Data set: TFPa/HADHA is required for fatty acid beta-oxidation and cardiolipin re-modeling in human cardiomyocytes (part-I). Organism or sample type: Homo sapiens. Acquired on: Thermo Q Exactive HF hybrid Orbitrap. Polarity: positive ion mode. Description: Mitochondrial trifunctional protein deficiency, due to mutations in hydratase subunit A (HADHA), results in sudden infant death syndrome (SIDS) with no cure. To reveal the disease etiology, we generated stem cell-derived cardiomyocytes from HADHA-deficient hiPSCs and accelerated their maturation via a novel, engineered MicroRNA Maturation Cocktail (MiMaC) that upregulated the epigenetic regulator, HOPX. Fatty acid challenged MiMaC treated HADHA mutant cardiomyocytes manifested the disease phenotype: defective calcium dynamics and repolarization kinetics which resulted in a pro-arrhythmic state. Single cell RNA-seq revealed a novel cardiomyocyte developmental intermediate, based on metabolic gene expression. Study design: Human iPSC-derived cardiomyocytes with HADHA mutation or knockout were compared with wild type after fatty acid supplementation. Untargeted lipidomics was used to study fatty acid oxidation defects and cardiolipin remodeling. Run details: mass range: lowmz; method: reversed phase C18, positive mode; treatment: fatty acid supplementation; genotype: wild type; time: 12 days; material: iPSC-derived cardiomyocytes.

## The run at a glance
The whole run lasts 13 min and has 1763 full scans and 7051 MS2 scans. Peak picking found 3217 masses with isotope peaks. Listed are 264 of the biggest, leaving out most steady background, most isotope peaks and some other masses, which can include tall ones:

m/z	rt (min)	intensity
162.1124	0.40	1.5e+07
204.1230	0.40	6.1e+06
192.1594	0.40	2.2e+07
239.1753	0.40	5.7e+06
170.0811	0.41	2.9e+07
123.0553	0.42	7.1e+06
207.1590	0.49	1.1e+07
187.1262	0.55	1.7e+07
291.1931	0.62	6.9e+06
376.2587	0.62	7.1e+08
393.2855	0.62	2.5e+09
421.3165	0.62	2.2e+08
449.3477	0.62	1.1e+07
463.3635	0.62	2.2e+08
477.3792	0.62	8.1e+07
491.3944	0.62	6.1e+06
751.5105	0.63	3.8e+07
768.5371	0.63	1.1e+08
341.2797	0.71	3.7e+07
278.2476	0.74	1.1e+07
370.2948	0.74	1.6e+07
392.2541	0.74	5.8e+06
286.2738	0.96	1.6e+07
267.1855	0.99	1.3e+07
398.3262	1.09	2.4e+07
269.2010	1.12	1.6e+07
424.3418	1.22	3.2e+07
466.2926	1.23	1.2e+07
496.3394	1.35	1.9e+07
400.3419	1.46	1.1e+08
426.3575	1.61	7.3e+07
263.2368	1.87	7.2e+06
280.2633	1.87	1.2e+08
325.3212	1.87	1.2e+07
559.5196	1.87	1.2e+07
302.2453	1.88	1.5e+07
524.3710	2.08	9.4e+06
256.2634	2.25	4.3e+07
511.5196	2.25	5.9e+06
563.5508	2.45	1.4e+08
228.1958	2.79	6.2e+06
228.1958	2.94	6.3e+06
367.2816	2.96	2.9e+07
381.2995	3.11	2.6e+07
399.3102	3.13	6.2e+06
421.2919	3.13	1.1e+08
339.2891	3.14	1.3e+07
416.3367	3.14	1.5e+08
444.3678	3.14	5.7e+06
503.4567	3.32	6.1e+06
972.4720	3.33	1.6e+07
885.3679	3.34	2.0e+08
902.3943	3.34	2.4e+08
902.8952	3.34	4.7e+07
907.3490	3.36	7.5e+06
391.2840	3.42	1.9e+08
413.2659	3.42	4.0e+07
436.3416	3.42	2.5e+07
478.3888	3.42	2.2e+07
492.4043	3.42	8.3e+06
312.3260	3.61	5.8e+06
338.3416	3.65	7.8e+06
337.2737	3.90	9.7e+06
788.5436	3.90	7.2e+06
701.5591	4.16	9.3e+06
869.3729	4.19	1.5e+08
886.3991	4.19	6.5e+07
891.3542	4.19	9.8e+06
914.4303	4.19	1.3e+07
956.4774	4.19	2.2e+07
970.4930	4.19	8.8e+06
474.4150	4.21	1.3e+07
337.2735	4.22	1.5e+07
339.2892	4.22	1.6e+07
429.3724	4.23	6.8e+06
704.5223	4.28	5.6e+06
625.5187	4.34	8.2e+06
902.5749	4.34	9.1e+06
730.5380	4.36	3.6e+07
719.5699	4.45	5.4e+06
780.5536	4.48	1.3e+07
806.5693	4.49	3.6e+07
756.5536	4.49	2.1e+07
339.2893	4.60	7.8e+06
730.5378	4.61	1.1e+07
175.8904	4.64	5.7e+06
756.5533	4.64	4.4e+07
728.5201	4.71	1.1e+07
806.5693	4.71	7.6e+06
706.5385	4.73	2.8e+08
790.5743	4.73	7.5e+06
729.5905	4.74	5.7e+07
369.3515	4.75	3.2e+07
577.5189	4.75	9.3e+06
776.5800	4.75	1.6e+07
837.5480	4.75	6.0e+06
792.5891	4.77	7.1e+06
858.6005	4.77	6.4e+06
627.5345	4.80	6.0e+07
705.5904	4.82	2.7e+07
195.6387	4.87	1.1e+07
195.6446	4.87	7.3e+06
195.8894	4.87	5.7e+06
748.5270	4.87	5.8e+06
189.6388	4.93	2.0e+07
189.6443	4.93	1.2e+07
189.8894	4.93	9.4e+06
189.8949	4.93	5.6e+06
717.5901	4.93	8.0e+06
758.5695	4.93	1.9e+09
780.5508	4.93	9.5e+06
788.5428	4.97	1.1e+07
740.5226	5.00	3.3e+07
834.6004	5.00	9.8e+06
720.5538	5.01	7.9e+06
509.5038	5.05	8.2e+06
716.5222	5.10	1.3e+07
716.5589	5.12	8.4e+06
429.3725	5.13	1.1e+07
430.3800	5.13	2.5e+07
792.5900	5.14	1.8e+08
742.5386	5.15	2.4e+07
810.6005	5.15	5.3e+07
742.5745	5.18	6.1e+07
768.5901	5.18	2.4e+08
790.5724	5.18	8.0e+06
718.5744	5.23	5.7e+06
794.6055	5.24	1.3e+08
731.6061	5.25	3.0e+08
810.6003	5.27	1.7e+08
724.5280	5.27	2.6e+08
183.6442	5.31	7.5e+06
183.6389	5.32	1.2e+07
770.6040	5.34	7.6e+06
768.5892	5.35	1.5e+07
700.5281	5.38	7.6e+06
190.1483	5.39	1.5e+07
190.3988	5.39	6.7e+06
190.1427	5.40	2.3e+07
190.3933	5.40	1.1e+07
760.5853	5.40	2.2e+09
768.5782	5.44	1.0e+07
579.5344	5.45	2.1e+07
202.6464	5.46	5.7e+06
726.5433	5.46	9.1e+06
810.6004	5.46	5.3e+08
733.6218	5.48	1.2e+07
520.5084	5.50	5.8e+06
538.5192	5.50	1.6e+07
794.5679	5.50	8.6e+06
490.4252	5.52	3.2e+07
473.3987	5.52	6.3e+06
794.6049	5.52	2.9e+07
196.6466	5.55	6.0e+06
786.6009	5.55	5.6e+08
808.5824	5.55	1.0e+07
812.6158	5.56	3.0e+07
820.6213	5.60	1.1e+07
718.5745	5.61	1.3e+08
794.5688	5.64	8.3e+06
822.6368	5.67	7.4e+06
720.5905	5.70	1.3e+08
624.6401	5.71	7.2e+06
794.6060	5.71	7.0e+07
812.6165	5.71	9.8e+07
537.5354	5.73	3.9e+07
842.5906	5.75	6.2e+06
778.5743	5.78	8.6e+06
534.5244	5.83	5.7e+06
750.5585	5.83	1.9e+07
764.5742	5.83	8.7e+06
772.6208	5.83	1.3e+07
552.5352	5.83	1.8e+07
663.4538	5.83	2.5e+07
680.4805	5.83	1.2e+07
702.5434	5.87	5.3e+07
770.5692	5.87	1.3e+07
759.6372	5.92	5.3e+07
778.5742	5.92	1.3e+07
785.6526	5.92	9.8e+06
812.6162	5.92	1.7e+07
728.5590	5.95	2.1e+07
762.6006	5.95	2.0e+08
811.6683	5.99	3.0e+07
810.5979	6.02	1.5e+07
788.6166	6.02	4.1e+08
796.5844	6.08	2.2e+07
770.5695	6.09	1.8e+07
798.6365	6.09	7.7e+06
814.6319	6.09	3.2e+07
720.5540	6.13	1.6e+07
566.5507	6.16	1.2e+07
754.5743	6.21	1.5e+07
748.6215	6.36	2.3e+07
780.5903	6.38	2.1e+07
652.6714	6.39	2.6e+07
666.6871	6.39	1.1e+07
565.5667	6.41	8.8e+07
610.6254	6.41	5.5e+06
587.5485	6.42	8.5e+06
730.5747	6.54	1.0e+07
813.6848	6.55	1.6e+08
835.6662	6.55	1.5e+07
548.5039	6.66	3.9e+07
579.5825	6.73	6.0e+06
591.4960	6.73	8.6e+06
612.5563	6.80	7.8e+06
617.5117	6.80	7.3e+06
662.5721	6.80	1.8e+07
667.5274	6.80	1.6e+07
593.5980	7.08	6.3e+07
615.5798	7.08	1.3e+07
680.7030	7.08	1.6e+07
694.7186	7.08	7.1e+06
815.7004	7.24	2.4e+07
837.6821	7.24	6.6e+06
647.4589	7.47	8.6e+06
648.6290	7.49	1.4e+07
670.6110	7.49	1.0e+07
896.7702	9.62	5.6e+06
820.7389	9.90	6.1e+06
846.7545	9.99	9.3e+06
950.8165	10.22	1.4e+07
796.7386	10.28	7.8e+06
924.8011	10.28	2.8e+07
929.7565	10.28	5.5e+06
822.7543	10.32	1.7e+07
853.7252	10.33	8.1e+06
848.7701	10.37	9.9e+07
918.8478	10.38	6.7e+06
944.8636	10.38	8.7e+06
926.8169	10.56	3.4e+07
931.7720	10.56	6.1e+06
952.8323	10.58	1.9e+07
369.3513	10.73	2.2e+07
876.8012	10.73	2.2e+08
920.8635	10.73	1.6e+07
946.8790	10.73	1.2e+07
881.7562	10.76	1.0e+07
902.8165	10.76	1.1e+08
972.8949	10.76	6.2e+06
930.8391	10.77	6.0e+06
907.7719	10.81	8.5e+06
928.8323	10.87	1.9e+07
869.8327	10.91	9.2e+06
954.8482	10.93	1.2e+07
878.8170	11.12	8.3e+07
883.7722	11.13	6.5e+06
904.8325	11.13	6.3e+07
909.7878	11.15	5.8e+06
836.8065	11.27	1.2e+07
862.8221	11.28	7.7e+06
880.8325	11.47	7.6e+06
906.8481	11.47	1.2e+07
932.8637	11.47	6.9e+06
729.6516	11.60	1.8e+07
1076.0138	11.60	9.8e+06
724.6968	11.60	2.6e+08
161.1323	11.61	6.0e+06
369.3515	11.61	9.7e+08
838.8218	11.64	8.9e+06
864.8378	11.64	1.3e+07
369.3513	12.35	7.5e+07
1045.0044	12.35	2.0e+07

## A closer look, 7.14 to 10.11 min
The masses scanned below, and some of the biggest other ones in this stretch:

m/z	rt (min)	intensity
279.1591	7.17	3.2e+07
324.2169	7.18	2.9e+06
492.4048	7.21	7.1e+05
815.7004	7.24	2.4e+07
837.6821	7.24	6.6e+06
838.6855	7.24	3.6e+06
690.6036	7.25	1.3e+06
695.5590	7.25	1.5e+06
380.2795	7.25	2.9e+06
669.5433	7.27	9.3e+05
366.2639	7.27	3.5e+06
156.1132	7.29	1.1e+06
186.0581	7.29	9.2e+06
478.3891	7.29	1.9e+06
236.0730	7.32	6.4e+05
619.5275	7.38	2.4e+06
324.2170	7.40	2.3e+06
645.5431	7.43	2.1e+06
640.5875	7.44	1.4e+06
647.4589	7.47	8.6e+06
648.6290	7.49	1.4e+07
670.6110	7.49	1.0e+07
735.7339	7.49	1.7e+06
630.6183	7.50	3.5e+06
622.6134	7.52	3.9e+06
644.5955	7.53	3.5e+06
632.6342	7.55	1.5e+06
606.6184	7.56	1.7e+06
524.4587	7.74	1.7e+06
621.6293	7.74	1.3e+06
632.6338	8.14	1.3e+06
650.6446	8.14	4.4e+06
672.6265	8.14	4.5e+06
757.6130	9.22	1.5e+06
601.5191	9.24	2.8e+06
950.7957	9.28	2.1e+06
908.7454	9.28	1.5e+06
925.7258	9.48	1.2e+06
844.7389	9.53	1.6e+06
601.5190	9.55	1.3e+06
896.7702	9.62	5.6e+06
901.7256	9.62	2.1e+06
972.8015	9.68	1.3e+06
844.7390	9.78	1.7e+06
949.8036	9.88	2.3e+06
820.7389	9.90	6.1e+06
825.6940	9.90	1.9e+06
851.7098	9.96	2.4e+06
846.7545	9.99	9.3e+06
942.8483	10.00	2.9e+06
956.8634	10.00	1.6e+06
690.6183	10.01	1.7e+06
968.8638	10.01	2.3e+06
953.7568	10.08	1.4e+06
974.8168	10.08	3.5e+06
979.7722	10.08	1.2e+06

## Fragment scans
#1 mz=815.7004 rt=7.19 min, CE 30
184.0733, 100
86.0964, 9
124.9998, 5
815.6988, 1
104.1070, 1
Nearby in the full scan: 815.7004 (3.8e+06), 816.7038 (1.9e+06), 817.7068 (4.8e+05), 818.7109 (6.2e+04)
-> [M+H]+ of SM 42:1;O2, C47H95N2O6P.
Peak assignments: 86.0964 = C5H12N+ | 124.9998 = C2H6O4P+ | 184.0733 = C5H15NO4P+ | 815.6988 = precursor

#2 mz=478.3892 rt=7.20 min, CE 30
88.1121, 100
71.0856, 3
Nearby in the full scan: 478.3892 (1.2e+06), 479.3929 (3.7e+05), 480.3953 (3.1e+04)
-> Tentative composition C29H52NO4+.
Peak assignments: 88.1121 = C5H14N+

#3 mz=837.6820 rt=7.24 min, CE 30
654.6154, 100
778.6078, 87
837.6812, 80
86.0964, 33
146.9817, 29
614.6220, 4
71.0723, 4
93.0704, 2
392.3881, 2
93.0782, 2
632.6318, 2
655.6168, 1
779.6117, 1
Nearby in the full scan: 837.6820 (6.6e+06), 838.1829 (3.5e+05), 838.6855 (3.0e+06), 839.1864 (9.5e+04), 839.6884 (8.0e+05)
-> Elutes with scan 1, and the two masses fit one molecule, C47H95N2O6P, as [M+H]+ there and [M+Na]+ here. Probably SM 42:1;O2, C47H95N2O6P, as [M+Na]+.
Peak assignments: 86.0964 = C5H12N+ | 146.9817 = C2H5NaO4P+ | 654.6154 = C42H81NNaO2+ (C5H14NO4P lost) | 778.6078 = C44H86NNaO6P+ (C3H9N lost) | 837.6812 = precursor

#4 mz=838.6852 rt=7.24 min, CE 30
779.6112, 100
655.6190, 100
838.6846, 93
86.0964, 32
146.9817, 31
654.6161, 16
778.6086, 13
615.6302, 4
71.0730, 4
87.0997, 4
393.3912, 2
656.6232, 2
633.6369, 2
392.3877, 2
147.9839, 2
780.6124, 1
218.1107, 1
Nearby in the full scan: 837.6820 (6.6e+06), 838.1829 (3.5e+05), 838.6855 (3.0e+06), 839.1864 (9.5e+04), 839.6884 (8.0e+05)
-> Ion formula C47H95N2NaO6P+; adduct and structure open. What was isolated is the M+1 isotope of that ion.

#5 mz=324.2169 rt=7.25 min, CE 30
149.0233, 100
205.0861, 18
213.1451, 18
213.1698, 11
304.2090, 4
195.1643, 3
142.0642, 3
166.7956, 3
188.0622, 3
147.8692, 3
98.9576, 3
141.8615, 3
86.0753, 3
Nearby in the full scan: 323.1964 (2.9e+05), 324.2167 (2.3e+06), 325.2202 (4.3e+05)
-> Tentative composition C18H30NO4+. Class: Benzene and substituted derivatives.
Peak assignments: 149.0233 = C8H5O3+

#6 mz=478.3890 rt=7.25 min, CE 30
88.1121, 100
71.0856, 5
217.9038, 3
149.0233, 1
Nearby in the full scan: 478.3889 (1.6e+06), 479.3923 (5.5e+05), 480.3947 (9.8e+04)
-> Tentative composition C29H52NO4+.
Peak assignments: 71.0856 = C5H11+ | 88.1121 = C5H14N+

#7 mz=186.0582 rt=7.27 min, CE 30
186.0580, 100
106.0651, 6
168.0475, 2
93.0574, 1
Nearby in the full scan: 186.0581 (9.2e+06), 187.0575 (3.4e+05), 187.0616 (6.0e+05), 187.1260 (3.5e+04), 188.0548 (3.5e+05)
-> Tentative composition C8H12NO2S+. The call may need more than this one scan.
Peak assignments: 93.0574 = C6H7N+• | 106.0651 = C7H8N+ (CH4O2S lost) | 168.0475 = C8H10NOS+ (H2O lost) | 186.0580 = precursor

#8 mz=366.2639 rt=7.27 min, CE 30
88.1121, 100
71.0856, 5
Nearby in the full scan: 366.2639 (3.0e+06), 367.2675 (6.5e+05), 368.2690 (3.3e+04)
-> Tentative composition C21H36NO4+.
Peak assignments: 71.0856 = C5H11+ | 88.1121 = C5H14N+

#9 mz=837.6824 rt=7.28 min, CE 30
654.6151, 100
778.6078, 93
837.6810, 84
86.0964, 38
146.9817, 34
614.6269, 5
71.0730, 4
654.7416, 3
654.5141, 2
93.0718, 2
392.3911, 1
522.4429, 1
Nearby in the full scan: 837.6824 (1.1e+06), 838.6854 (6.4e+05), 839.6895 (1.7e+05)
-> Comes out with scan 1, and together they fit one molecule, C47H95N2O6P, as [M+H]+ there and [M+Na]+ here. Probably SM 42:1;O2, C47H95N2O6P, as [M+Na]+.
Peak assignments: 86.0964 = C5H12N+ | 146.9817 = C2H5NaO4P+ | 654.6151 = C42H81NNaO2+ (C5H14NO4P lost) | 778.6078 = C44H86NNaO6P+ (C3H9N lost) | 837.6810 = precursor

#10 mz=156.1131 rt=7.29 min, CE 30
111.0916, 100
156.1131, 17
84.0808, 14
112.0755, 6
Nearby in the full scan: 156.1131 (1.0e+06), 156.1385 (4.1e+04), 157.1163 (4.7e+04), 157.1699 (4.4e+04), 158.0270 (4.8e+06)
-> Ion C7H14N3O+, likely [M+H]+ of C7H13N3O; structure open. Class: Carboxylic acids and derivatives.
Peak assignments: 84.0808 = C5H10N+ (C2H4N2O lost) | 111.0916 = C6H11N2+ (CH3NO lost) | 112.0755 = C6H10NO+ (CH4N2 lost) | 156.1131 = precursor

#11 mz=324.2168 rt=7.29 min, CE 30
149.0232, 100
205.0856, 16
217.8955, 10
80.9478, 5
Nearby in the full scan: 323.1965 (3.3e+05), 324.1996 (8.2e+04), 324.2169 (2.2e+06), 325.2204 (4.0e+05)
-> Ion C18H30NO4+, likely [M+NH4]+ of C18H26O4; structure open. Class: Benzene and substituted derivatives.
Possible structures for C18H26O4 [M+NH4]+ (probability): 1-O-butyl 2-O-hexyl benzene-1,2-dicarboxylate, CCCCCCOC(=O)c1ccccc1C(=O)OCCCC, p=12% | something else, p=88%
Peak assignments: 149.0232 = C8H5O3+

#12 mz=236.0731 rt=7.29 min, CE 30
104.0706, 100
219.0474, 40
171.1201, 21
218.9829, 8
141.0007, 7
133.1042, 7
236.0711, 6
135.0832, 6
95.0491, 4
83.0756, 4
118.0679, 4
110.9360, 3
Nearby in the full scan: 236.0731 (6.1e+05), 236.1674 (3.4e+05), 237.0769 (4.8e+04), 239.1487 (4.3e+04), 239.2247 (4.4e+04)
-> Mass differences fit NH3 to 219.0474. By mass alone: 104.0706 C4H10NO2+. Formula: undetermined. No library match.

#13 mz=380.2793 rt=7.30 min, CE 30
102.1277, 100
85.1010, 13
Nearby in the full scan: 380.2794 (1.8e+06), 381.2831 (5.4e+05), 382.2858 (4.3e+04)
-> Tentative composition C22H38NO4+.
Peak assignments: 85.1010 = C6H13+ | 102.1277 = C6H16N+

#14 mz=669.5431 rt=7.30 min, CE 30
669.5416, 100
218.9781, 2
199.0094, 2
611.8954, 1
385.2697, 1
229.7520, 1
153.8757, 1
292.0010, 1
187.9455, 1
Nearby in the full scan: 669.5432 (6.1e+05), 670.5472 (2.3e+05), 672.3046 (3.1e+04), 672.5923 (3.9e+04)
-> Likely inorganic or metal-containing ion.

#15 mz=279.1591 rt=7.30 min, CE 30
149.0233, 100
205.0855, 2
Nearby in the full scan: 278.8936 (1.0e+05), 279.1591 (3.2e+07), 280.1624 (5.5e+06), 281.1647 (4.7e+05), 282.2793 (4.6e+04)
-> [M+H]+ of C16H22O4; a weak lead is Dibutyl phthalate, CCCCOC(=O)c1ccccc1C(=O)OCCCC or something close to it.
Possible structures for C16H22O4 [M+H]+ (probability): Dibutyl phthalate, CCCCOC(=O)c1ccccc1C(=O)OCCCC, p=44% | Diisobutyl phthalate, CC(C)COC(=O)c1ccccc1C(=O)OCC(C)C, p=5% | Octyl hydrogen phthalate, CCCCCCCCOC(=O)c1ccccc1C(=O)O, p=5% | something else, p=46%
Peak assignments: 149.0233 = C8H5O3+ (C8H18O lost)

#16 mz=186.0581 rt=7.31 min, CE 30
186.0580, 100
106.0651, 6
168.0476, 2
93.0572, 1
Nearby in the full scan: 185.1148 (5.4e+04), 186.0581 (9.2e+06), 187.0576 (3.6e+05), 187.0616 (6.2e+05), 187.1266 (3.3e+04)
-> Tentative composition C8H12NO2S+. The call may need more than this one scan.
Peak assignments: 93.0572 = C6H7N+• | 106.0651 = C7H8N+ (CH4O2S lost) | 168.0476 = C8H10NOS+ (H2O lost) | 186.0580 = precursor

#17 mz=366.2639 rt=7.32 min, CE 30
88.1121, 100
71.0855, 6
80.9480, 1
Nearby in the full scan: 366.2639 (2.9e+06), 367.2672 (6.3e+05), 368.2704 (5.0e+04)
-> Tentative composition C21H36NO4+.
Peak assignments: 71.0855 = C5H11+ | 88.1121 = C5H14N+

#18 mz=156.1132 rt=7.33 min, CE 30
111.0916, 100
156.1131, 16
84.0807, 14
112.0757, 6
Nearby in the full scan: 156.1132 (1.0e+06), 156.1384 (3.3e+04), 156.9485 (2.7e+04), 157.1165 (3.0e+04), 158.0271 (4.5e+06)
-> Ion C7H14N3O+, likely [M+H]+ of C7H13N3O; structure open. Class: Carboxylic acids and derivatives.
Peak assignments: 84.0807 = C5H10N+ (C2H4N2O lost) | 111.0916 = C6H11N2+ (CH3NO lost) | 112.0757 = C6H10NO+ (CH4N2 lost) | 156.1131 = precursor

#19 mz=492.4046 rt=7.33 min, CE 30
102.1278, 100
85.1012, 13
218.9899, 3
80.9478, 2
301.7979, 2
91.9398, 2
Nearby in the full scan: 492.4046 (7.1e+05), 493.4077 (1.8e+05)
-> Tentative composition C30H54NO4+.
Peak assignments: 85.1012 = C6H13+ | 102.1278 = C6H16N+

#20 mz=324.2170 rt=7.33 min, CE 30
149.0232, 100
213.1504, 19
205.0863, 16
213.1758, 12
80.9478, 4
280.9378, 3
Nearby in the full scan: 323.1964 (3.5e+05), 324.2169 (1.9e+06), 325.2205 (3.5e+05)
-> Ion C18H30NO4+, likely [M+NH4]+ of C18H26O4; structure open. Class: Benzene and substituted derivatives.
Possible structures for C18H26O4 [M+NH4]+ (probability): 1-O-butyl 2-O-hexyl benzene-1,2-dicarboxylate, CCCCCCOC(=O)c1ccccc1C(=O)OCCCC, p=12% | something else, p=88%
Peak assignments: 149.0232 = C8H5O3+ | 213.1504 = C15H19N+•

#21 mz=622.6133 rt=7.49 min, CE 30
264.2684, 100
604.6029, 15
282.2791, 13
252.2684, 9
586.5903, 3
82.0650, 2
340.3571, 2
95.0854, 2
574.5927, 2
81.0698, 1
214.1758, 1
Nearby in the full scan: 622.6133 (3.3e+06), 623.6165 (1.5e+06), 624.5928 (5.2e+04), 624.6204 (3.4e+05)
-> ceramide; Cer 18:1;O2/22:0; C40H79NO3; [M+H]+.
Peak assignments: 252.2684 = C17H34N+ | 264.2684 = C18H34N+ | 282.2791 = C18H36NO+ | 604.6029 = C40H78NO2+ (H2O lost)

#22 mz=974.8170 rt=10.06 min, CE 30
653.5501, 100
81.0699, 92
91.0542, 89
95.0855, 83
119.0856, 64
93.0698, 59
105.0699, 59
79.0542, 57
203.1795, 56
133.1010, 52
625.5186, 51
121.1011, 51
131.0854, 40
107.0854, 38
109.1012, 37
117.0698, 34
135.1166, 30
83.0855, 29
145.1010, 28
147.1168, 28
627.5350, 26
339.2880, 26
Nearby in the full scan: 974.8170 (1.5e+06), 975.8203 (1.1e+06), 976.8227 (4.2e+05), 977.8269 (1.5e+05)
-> Lipid: TG 60:9 (C63H104O6, [M+NH4]+).
Peak assignments: 79.0542 = C6H7+ | 81.0699 = C6H9+ | 83.0855 = C6H11+ | 91.0542 = C7H7+ | 93.0698 = C7H9+ | 95.0855 = C7H11+ | 105.0699 = C8H9+ | 107.0854 = C8H11+ | 109.1012 = C8H13+ | 117.0698 = C9H9+ | 119.0856 = C9H11+ | 121.1011 = C9H13+ | 131.0854 = C10H11+ | 133.1010 = C10H13+ | 135.1166 = C10H15+ | 145.1010 = C11H13+ | 147.1168 = C11H15+ | 203.1795 = C15H23+ | 625.5186 = C41H69O4+ | 627.5350 = C41H71O4+ | 653.5501 = C43H73O4+

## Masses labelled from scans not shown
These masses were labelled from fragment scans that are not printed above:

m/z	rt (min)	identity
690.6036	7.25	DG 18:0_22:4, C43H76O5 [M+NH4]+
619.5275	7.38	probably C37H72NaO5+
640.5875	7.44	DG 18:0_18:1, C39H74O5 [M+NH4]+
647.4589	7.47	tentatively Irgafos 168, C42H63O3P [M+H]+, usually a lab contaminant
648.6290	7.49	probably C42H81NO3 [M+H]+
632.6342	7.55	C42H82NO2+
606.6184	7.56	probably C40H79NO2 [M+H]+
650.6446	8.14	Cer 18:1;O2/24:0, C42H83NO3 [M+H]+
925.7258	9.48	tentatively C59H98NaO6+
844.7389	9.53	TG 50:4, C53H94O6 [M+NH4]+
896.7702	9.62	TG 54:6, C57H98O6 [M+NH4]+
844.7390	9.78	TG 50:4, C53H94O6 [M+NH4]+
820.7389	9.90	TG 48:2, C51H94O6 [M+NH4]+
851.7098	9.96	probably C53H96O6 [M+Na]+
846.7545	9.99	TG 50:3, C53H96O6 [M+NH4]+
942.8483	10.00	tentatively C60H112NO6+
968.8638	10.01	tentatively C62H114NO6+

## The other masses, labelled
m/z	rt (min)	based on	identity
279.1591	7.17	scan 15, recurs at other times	tentatively Dibutyl phthalate or an isomer, C16H22O4 [M+H]+, usually a lab contaminant (perhaps background, or a peak's tail)
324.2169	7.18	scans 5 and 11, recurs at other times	probably C18H26O4 [M+NH4]+ (perhaps background, or a peak's tail)
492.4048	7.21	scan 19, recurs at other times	tentatively C30H54NO4+ (perhaps background, or a peak's tail)
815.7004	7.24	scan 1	SM 42:1;O2, C47H95N2O6P [M+H]+
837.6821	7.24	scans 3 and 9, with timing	probably [M+Na]+ of the molecule that gives 815.7004 (SM 42:1;O2)
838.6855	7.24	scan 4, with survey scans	probably an isotope peak of 837.6821
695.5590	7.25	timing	probably [M+Na]+ of the molecule that gives 690.6036 (DG 18:0_22:4)
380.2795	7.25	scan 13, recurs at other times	tentatively C22H38NO4+ (perhaps background, or a peak's tail)
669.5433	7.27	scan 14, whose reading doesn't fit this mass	unassigned
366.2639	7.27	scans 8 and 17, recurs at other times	tentatively C21H36NO4+ (perhaps background, or a peak's tail)
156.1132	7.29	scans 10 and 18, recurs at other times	probably C7H13N3O [M+H]+ (perhaps background, or a peak's tail)
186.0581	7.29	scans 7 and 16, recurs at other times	tentatively C8H12NO2S+ (perhaps background, or a peak's tail)
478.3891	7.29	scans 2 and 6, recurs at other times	tentatively C29H52NO4+ (perhaps background, or a peak's tail)
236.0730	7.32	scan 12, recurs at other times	unassigned (perhaps background, or a peak's tail)
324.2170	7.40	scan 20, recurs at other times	probably C18H26O4 [M+NH4]+ (perhaps background, or a peak's tail)
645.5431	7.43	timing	probably [M+Na]+ of the molecule that gives 640.5875 (DG 18:0_18:1)
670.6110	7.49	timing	probably [M+Na]+ of the molecule that gives 648.6290 (C42H81NO3)
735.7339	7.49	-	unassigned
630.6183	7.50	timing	probably [M+H-H2O]+ of the molecule that gives 648.6290 (C42H81NO3)
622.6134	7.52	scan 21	Cer 18:1;O2/22:0, C40H79NO3 [M+H]+
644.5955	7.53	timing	probably [M+Na]+ of the molecule that gives 622.6134 (Cer 18:1;O2/22:0)
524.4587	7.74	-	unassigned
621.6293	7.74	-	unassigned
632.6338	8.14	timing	probably [M+H-H2O]+ of the molecule that gives 650.6446 (Cer 18:1;O2/24:0)
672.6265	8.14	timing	probably [M+Na]+ of the molecule that gives 650.6446 (Cer 18:1;O2/24:0)
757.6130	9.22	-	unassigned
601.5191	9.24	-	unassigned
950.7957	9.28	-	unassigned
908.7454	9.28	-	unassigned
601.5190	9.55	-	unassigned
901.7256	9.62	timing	probably [M+Na]+ of the molecule that gives 896.7702 (TG 54:6)
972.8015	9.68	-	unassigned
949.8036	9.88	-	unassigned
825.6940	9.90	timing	probably [M+Na]+ of the molecule that gives 820.7389 (TG 48:2)
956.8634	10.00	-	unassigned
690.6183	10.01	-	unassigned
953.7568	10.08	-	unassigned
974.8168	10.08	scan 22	TG 60:9, C63H104O6 [M+NH4]+
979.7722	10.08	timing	probably [M+Na]+ of the molecule that gives 974.8168 (TG 60:9)

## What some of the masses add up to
- At 7.24 min, 2 masses probably come from one molecule, SM 42:1;O2 (C47H95N2O6P): 815.7004 [M+H]+ and 837.6821 [M+Na]+.
- At 7.25 min, 2 masses probably come from one molecule, DG 18:0_22:4 (C43H76O5): 690.6036 [M+NH4]+ and 695.5590 [M+Na]+.
- At 7.44 min, 2 masses probably come from one molecule, DG 18:0_18:1 (C39H74O5): 640.5875 [M+NH4]+ and 645.5431 [M+Na]+.
- At 7.49 min, 3 masses probably come from one molecule, C42H81NO3: 648.6290 [M+H]+, 670.6110 [M+Na]+ and 630.6183 [M+H-H2O]+.
- At 7.52 min, 2 masses probably come from one molecule, Cer 18:1;O2/22:0 (C40H79NO3): 622.6134 [M+H]+ and 644.5955 [M+Na]+.
- At 8.14 min, 3 masses probably come from one molecule, Cer 18:1;O2/24:0 (C42H83NO3): 650.6446 [M+H]+, 672.6265 [M+Na]+ and 632.6338 [M+H-H2O]+.
- At 9.62 min, 2 masses probably come from one molecule, TG 54:6 (C57H98O6): 896.7702 [M+NH4]+ and 901.7256 [M+Na]+.
- At 9.90 min, 2 masses probably come from one molecule, TG 48:2 (C51H94O6): 820.7389 [M+NH4]+ and 825.6940 [M+Na]+.
- At 10.08 min, 2 masses probably come from one molecule, TG 60:9 (C63H104O6): 974.8168 [M+NH4]+ and 979.7722 [M+Na]+.